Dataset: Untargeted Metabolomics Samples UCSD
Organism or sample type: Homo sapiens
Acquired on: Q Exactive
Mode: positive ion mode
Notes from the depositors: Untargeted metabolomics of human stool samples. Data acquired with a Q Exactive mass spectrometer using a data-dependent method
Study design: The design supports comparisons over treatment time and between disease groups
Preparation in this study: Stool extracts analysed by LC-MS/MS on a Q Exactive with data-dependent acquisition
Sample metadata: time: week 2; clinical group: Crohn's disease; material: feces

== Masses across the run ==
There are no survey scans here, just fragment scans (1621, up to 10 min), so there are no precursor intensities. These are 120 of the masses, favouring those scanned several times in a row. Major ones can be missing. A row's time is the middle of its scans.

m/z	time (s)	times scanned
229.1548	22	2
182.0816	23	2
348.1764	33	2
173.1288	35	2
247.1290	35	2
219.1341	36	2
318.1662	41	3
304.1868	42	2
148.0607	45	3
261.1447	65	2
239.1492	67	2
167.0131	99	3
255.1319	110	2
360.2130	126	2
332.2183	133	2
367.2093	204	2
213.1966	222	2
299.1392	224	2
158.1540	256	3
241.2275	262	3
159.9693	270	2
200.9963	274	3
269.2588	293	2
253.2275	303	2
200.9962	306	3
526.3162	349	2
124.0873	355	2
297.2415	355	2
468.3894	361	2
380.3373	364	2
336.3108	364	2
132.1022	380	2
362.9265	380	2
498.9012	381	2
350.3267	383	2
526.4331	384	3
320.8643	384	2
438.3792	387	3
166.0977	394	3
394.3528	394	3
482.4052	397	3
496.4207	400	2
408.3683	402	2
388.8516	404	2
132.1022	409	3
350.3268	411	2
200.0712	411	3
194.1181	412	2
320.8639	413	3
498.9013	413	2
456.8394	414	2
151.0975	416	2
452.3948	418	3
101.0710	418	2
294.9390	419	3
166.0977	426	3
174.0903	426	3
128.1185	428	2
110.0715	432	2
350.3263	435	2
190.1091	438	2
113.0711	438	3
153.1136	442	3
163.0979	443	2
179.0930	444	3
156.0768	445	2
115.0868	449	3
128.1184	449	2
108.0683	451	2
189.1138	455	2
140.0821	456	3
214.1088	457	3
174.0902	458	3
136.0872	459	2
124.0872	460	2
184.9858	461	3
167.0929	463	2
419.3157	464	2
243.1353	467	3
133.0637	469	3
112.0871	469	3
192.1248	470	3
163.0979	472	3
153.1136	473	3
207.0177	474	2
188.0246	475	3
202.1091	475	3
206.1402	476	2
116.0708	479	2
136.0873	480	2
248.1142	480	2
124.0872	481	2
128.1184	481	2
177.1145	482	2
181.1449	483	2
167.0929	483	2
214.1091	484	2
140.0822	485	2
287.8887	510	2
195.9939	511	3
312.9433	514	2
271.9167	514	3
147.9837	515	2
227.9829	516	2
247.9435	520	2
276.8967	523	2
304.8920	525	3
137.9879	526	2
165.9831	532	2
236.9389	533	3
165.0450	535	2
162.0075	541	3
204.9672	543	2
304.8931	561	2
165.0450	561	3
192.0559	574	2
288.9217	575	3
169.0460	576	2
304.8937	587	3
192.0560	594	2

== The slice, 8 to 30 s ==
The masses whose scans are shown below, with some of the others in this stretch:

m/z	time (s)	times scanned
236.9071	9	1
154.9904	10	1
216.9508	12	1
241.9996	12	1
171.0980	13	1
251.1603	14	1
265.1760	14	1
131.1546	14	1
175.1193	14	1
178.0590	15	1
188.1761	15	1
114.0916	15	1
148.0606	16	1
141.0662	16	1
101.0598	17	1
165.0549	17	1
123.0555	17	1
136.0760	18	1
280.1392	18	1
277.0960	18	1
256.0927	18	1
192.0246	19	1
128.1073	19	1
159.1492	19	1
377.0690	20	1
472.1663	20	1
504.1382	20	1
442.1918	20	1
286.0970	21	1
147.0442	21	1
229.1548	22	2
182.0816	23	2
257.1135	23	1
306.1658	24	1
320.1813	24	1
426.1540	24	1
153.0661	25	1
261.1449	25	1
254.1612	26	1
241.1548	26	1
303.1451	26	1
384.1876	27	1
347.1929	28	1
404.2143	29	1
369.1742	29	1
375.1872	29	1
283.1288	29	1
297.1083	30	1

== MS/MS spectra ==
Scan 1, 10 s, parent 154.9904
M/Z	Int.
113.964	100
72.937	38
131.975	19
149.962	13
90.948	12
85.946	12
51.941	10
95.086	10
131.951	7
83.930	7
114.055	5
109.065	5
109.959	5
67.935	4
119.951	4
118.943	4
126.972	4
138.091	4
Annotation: Reads as inorganic or metal-containing ion.

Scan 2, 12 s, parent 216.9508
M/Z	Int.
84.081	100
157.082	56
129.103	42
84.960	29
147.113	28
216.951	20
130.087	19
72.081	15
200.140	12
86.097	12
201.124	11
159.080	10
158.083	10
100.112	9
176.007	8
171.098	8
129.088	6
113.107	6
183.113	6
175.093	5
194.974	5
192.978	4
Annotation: Reads as inorganic or metal-containing ion. This scan alone may not settle the call.

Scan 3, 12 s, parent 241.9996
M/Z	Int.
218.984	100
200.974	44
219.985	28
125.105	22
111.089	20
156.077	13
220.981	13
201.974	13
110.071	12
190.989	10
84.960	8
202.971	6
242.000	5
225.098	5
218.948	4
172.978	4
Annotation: Reads as inorganic or metal-containing ion. This scan alone may not settle the call.

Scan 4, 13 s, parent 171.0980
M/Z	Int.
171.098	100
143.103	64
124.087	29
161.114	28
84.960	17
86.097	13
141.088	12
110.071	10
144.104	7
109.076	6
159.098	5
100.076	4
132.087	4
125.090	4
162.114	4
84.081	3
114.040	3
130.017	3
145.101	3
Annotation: Losses from the precursor: CO to 143.103, CH2O to 141.088.

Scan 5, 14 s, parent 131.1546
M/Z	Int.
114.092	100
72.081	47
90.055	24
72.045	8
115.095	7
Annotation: Likely formula C7H18N2 ([M+H]+, ion C7H19N2+). Some main peaks are unassigned, so the spectrum may be mixed.

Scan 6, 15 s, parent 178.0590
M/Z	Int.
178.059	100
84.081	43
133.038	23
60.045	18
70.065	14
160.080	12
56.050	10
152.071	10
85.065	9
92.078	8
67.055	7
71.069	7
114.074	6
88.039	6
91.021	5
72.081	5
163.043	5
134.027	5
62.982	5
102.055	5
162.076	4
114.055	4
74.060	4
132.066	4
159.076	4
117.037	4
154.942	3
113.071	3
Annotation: Composition C6H9N3NaO2+; not identified further. This ion alone may not settle the call.

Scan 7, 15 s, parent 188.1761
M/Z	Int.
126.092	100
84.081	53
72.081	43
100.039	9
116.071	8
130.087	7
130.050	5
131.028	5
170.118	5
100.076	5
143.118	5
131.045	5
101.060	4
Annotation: Tentatively N1-Acetylspermidine, CC(=O)NCCCNCCCCN (C9H21N3O, [M+H]+). Some main peaks are unassigned, so the spectrum may be mixed.

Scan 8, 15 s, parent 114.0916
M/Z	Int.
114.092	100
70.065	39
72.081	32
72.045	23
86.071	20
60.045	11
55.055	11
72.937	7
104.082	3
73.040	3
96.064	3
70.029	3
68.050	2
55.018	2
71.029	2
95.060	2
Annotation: Likely formula C6H11NO ([M+H]+, ion C6H12NO+).
Annotated peaks: 55.018 C3H3O+; 55.055 C4H7+; 60.045 C2H6NO+; 68.050 C4H6N+; 70.029 C3H4NO+; 70.065 C4H8N+; 72.045 C3H6NO+; 72.081 C4H10N+; 114.092 precursor

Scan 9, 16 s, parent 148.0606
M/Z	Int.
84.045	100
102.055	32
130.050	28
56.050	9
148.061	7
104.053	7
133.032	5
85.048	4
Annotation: [M+H]+ of glutamic acid (C5H9NO4); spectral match. NC(CCC(=O)O)C(=O)O.
Annotated peaks: 56.050 C3H6N+; 84.045 C4H6NO+; 102.055 C4H8NO2+; 130.050 C5H8NO3+; 148.061 precursor

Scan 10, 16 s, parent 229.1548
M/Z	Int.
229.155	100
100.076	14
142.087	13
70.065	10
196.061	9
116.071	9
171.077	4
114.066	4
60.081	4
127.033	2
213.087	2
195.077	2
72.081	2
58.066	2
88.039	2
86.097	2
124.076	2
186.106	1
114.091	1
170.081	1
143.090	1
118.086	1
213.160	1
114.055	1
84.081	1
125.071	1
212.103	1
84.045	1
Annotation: Composition C11H21N2O3+; not identified further. This scan alone may not settle the call.
Annotated peaks: 58.066 C3H8N+; 60.081 C3H10N+; 70.065 C4H8N+; 72.081 C4H10N+; 84.045 C4H6NO+; 84.081 C5H10N+; 86.097 C5H12N+; 88.039 C3H6NO2+; 100.076 C5H10NO+; 114.055 C5H8NO2+; 114.091 C6H12NO+; 116.071 C5H10NO2+; 118.086 C5H12NO2+; 124.076 C7H10NO+; 125.071 C6H9N2O+; 142.087 C7H12NO2+; 170.081 C8H12NO3+; 171.077 C7H11N2O3+; 229.155 precursor

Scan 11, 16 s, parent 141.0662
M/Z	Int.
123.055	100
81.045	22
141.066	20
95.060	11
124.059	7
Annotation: Tentatively imidazole propionate, O=C(O)CCc1c[nH]cn1 (C6H8N2O2, [M+H]+).
Ranked candidates for C6H8N2O2 [M+H]+: imidazole propionate, O=C(O)CCc1c[nH]cn1: 0.53; 2-(1,2-dihydropyrazin-2-yl)acetic acid, O=C(O)CC1C=NC=CN1: 0.05; other: 0.42
Annotated peaks: 81.045 C4H5N2+; 95.060 C5H7N2+; 123.055 C6H7N2O+; 141.066 precursor

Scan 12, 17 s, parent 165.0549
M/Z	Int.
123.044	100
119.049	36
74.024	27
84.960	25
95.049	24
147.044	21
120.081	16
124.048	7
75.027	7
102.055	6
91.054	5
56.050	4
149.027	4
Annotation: Losses from the precursor: H2O to 147.044, C2H2O to 123.044, CH2O2 to 119.049. Low-mass fragments fit 123.044 C7H7O2+, 102.055 C4H8NO2+, 95.049 C6H7O+, 91.054 C7H7+.

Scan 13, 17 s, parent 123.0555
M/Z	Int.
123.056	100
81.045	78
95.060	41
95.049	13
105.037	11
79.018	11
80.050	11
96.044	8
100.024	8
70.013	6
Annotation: Elutes with scan 11, and together they fit one molecule, C6H8N2O2, as [M+H]+ there and [M+H-H2O]+ here. So this ion is probably C6H7N2O+.
Ranked candidates: 2-Acetylpyrazine, CC(=O)c1cnccn1 as [M+H]+: 0.40; imidazole propionate, O=C(O)CCc1c[nH]cn1 as [M+H-H2O]+: 0.07; other: 0.53
Annotated peaks: 79.018 C5H3O+; 80.050 C5H6N+; 81.045 C4H5N2+; 95.060 C5H7N2+; 96.044 C5H6NO+; 123.056 precursor

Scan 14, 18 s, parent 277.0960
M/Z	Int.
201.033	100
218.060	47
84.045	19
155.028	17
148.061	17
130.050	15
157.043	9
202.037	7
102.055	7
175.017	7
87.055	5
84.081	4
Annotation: Low-mass fragments fit 148.061 C5H10NO4+, 130.050 C5H8NO3+, 102.055 C4H8NO2+, 87.055 C3H7N2O+, 84.045 C4H6NO+. Commonly read as 84.045 (glutamate or glutamine fragment), though other structures fit.

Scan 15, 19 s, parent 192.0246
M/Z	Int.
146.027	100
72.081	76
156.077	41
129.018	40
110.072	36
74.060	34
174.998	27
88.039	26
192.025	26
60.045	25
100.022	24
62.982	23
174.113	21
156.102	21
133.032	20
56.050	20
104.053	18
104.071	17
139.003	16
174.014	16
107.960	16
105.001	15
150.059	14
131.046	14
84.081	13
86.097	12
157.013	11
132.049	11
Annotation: Comes out with scan 9, and together they fit one molecule, C5H9NO4, as [M+H]+ there and [M+2Na-H]+ here. From this scan alone: Losses from the precursor: NH3 to 174.998, H2O to 174.014, C5H7NO3 to 62.982.

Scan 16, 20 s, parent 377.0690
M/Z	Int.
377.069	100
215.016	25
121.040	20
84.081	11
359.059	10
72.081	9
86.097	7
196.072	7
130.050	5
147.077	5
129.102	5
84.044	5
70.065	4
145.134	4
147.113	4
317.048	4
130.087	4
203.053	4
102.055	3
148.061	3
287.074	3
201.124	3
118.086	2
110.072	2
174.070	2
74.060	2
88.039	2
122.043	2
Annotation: Losses from the precursor: H2O to 359.059, C2H4O2 to 317.048, C6H10O5 to 215.016. Low-mass fragments fit 148.061 C5H10NO4+, 147.113 C6H15N2O2+, 147.077 C5H11N2O3+, 145.134 C7H17N2O+, 130.087 C6H12NO2+, 130.050 C5H8NO3+, 129.102 C6H13N2O+, 118.086 C5H12NO2+, 110.072 C5H8N3+, 102.055 C4H8NO2+, 88.039 C3H6NO2+, 86.097 C5H12N+, 84.081 C5H10N+, 84.044 C4H6NO+, 74.060 C3H8NO+, 72.081 C4H10N+, 70.065 C4H8N+. Commonly read as 86.097 (leucine or isoleucine immonium), 84.081 (lysine or pipecolate immonium), 84.044 (glutamate or glutamine fragment), though other structures fit. Formula candidates: C10H13N6O10+ 0.45.

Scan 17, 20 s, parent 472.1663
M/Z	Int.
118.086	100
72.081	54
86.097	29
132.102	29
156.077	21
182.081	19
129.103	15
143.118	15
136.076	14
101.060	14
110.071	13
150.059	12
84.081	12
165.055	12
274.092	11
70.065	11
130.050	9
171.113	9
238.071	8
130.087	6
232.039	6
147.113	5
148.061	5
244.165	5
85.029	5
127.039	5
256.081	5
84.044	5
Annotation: Low-mass fragments fit 171.113 C8H15N2O2+, 156.077 C6H10N3O2+, 148.061 C5H10NO4+, 147.113 C6H15N2O2+, 143.118 C7H15N2O+, 136.076 C8H10NO+, 132.102 C6H14NO2+, 130.087 C6H12NO2+, 130.050 C5H8NO3+, 129.103 C6H13N2O+, 118.086 C5H12NO2+, 110.071 C5H8N3+, 101.060 C5H9O2+, 86.097 C5H12N+, 84.081 C5H10N+, 72.081 C4H10N+, 70.065 C4H8N+. Commonly read as 86.097 (leucine or isoleucine immonium), though other structures fit.

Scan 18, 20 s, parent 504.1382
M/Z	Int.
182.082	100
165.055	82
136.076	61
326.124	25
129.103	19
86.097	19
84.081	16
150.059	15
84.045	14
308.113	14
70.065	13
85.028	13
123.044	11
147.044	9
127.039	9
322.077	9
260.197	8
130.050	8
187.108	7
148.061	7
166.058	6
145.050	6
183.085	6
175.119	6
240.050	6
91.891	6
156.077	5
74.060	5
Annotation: Low-mass fragments fit 156.077 C6H10N3O2+, 148.061 C5H10NO4+, 145.050 C6H9O4+, 136.076 C8H10NO+, 130.050 C5H8NO3+, 129.103 C6H13N2O+, 127.039 C6H7O3+, 123.044 C7H7O2+, 86.097 C5H12N+, 85.028 C4H5O2+, 84.081 C5H10N+, 84.045 C4H6NO+, 74.060 C3H8NO+, 70.065 C4H8N+. Commonly read as 136.076 (tyrosine immonium), 86.097 (leucine or isoleucine immonium), 84.081 (lysine or pipecolate immonium), though other structures fit. Formula candidates: C19H27N3O11P+ 0.33; C24H23N3NaO8+ 0.22.

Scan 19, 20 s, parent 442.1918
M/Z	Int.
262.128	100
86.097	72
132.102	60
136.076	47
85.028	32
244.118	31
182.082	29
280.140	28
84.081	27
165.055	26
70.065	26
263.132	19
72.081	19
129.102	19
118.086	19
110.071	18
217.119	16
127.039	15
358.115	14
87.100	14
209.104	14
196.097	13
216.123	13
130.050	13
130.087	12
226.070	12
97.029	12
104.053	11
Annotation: Best ion formula, uncertain: C17H32NO12+.
Ranked candidates for C17H31NO12 [M+H]+: CC(C)C(N)C(=O)OC1C(OC2(CO)OC(CO)C(O)C2O)OC(CO)C(O)C1O: 0.08; CC(C)C(N)C(=O)C1(O)C(OC2C(CO)OC(O)C(O)C2O)OC(CO)C(O)C1O: 0.04; other: 0.88
Annotated peaks: 70.065 C4H8N+; 72.081 C4H10N+; 84.081 C5H10N+; 85.028 C4H5O2+; 86.097 C5H12N+; 97.029 C5H5O2+; 118.086 C5H12NO2+; 127.039 C6H7O3+; 130.050 C5H8NO3+; 130.087 C6H12NO2+; 132.102 C6H14NO2+; 136.076 C8H10NO+; 165.055 C9H9O3+; 182.082 C9H12NO3+; 196.097 C10H14NO3+; 216.123 C10H18NO4+; 244.118 C11H18NO5+; 262.128 C11H20NO6+; 280.140 C11H22NO7+; 358.115 C15H20NO9+

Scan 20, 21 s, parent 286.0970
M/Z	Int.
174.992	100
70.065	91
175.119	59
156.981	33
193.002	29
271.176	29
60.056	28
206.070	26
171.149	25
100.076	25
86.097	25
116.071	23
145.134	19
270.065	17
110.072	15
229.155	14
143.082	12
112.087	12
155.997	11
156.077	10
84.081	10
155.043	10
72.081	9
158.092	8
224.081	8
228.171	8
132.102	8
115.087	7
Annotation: Best ion formula, uncertain: C10H16N5O3S+. This ion alone may not settle the call.
Annotated peaks: 70.065 C4H8N+; 72.081 C4H10N+; 84.081 C5H10N+; 86.097 C5H12N+; 100.076 C5H10NO+; 110.072 C5H8N3+; 112.087 C5H10N3+; 115.087 C5H11N2O+; 116.071 C5H10NO2+; 132.102 C6H14NO2+; 143.082 C6H11N2O2+; 156.077 C6H10N3O2+; 158.092 C6H12N3O2+; 206.070 C5H12N5O2S+

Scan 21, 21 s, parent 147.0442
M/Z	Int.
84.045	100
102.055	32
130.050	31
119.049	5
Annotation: Composition C9H7O2+; not identified further. This ion alone may not settle the call. Some main peaks are unassigned, so the spectrum may be mixed.

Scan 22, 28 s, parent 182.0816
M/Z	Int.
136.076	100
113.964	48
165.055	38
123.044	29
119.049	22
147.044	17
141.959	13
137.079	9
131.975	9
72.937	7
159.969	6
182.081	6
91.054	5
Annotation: Likely Tyrosine, NC(Cc1ccc(O)cc1)C(=O)O or a close isomer (C9H11NO3, [M+H]+). Class: Carboxylic acids and derivatives.
Ranked candidates for C9H11NO3 [M+H]+: Tyrosine, NC(Cc1ccc(O)cc1)C(=O)O: 0.47; other: 0.53
Annotated peaks: 91.054 C7H7+; 119.049 C8H7O+; 123.044 C7H7O2+; 136.076 C8H10NO+; 147.044 C9H7O2+; 165.055 C9H9O3+; 182.081 precursor

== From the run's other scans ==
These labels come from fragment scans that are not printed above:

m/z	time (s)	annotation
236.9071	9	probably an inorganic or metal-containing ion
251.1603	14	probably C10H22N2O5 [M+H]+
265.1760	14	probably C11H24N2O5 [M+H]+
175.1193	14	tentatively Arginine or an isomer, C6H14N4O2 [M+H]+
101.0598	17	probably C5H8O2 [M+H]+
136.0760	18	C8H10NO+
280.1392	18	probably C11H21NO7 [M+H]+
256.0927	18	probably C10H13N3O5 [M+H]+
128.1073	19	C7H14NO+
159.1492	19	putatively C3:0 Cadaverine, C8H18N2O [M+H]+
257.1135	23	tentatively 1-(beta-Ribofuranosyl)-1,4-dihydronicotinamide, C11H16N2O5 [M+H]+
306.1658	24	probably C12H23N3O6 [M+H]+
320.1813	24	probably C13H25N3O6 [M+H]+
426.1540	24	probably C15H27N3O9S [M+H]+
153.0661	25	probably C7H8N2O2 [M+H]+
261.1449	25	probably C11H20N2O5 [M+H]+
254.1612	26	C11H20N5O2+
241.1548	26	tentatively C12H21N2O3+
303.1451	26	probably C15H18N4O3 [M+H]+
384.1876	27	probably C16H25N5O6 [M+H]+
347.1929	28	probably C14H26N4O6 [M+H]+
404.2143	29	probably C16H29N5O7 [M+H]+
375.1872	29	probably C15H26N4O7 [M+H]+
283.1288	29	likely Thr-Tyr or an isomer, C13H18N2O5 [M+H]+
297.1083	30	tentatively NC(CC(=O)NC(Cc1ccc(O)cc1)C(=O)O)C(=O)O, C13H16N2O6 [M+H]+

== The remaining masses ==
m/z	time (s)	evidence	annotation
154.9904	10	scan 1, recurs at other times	probably an inorganic or metal-containing ion (perhaps background, or a peak's tail)
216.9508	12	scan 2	probably an inorganic or metal-containing ion
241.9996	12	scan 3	probably an inorganic or metal-containing ion
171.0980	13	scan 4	unknown
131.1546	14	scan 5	probably C7H18N2 [M+H]+ (the spectrum may be mixed)
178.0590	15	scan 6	probably C6H9N3NaO2+
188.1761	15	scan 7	tentatively N1-Acetylspermidine, C9H21N3O [M+H]+ (the spectrum may be mixed)
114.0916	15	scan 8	probably C6H11NO [M+H]+
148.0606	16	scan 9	putatively glutamic acid, C5H9NO4 [M+H]+
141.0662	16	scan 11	tentatively imidazole propionate, C6H8N2O2 [M+H]+
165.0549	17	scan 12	unknown
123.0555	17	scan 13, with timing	probably [M+H-H2O]+ of the molecule that gives 141.0662 (tentatively imidazole propionate)
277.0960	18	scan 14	unknown
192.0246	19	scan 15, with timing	probably [M+2Na-H]+ of the molecule that gives 148.0606 (putatively glutamic acid)
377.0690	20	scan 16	unknown
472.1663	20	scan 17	unknown
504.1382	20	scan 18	unknown
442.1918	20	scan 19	tentatively C17H32NO12+
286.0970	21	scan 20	tentatively C10H16N5O3S+
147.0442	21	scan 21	probably C9H7O2+ (the spectrum may be mixed)
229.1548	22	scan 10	probably C11H21N2O3+
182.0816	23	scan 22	likely Tyrosine or an isomer, C9H11NO3 [M+H]+
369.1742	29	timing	probably [M+Na]+ of the molecule that gives 347.1929 (C14H26N4O6)

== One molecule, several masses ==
- At 16 s, 2 masses probably come from one molecule, putatively glutamic acid (C5H9NO4): 148.0606 [M+H]+ and 192.0246 [M+2Na-H]+.
- At 16 s, 2 masses probably come from one molecule, tentatively imidazole propionate (C6H8N2O2): 141.0662 [M+H]+ and 123.0555 [M+H-H2O]+.
- At 28 s, 2 masses probably come from one molecule, C14H26N4O6: 347.1929 [M+H]+ and 369.1742 [M+Na]+.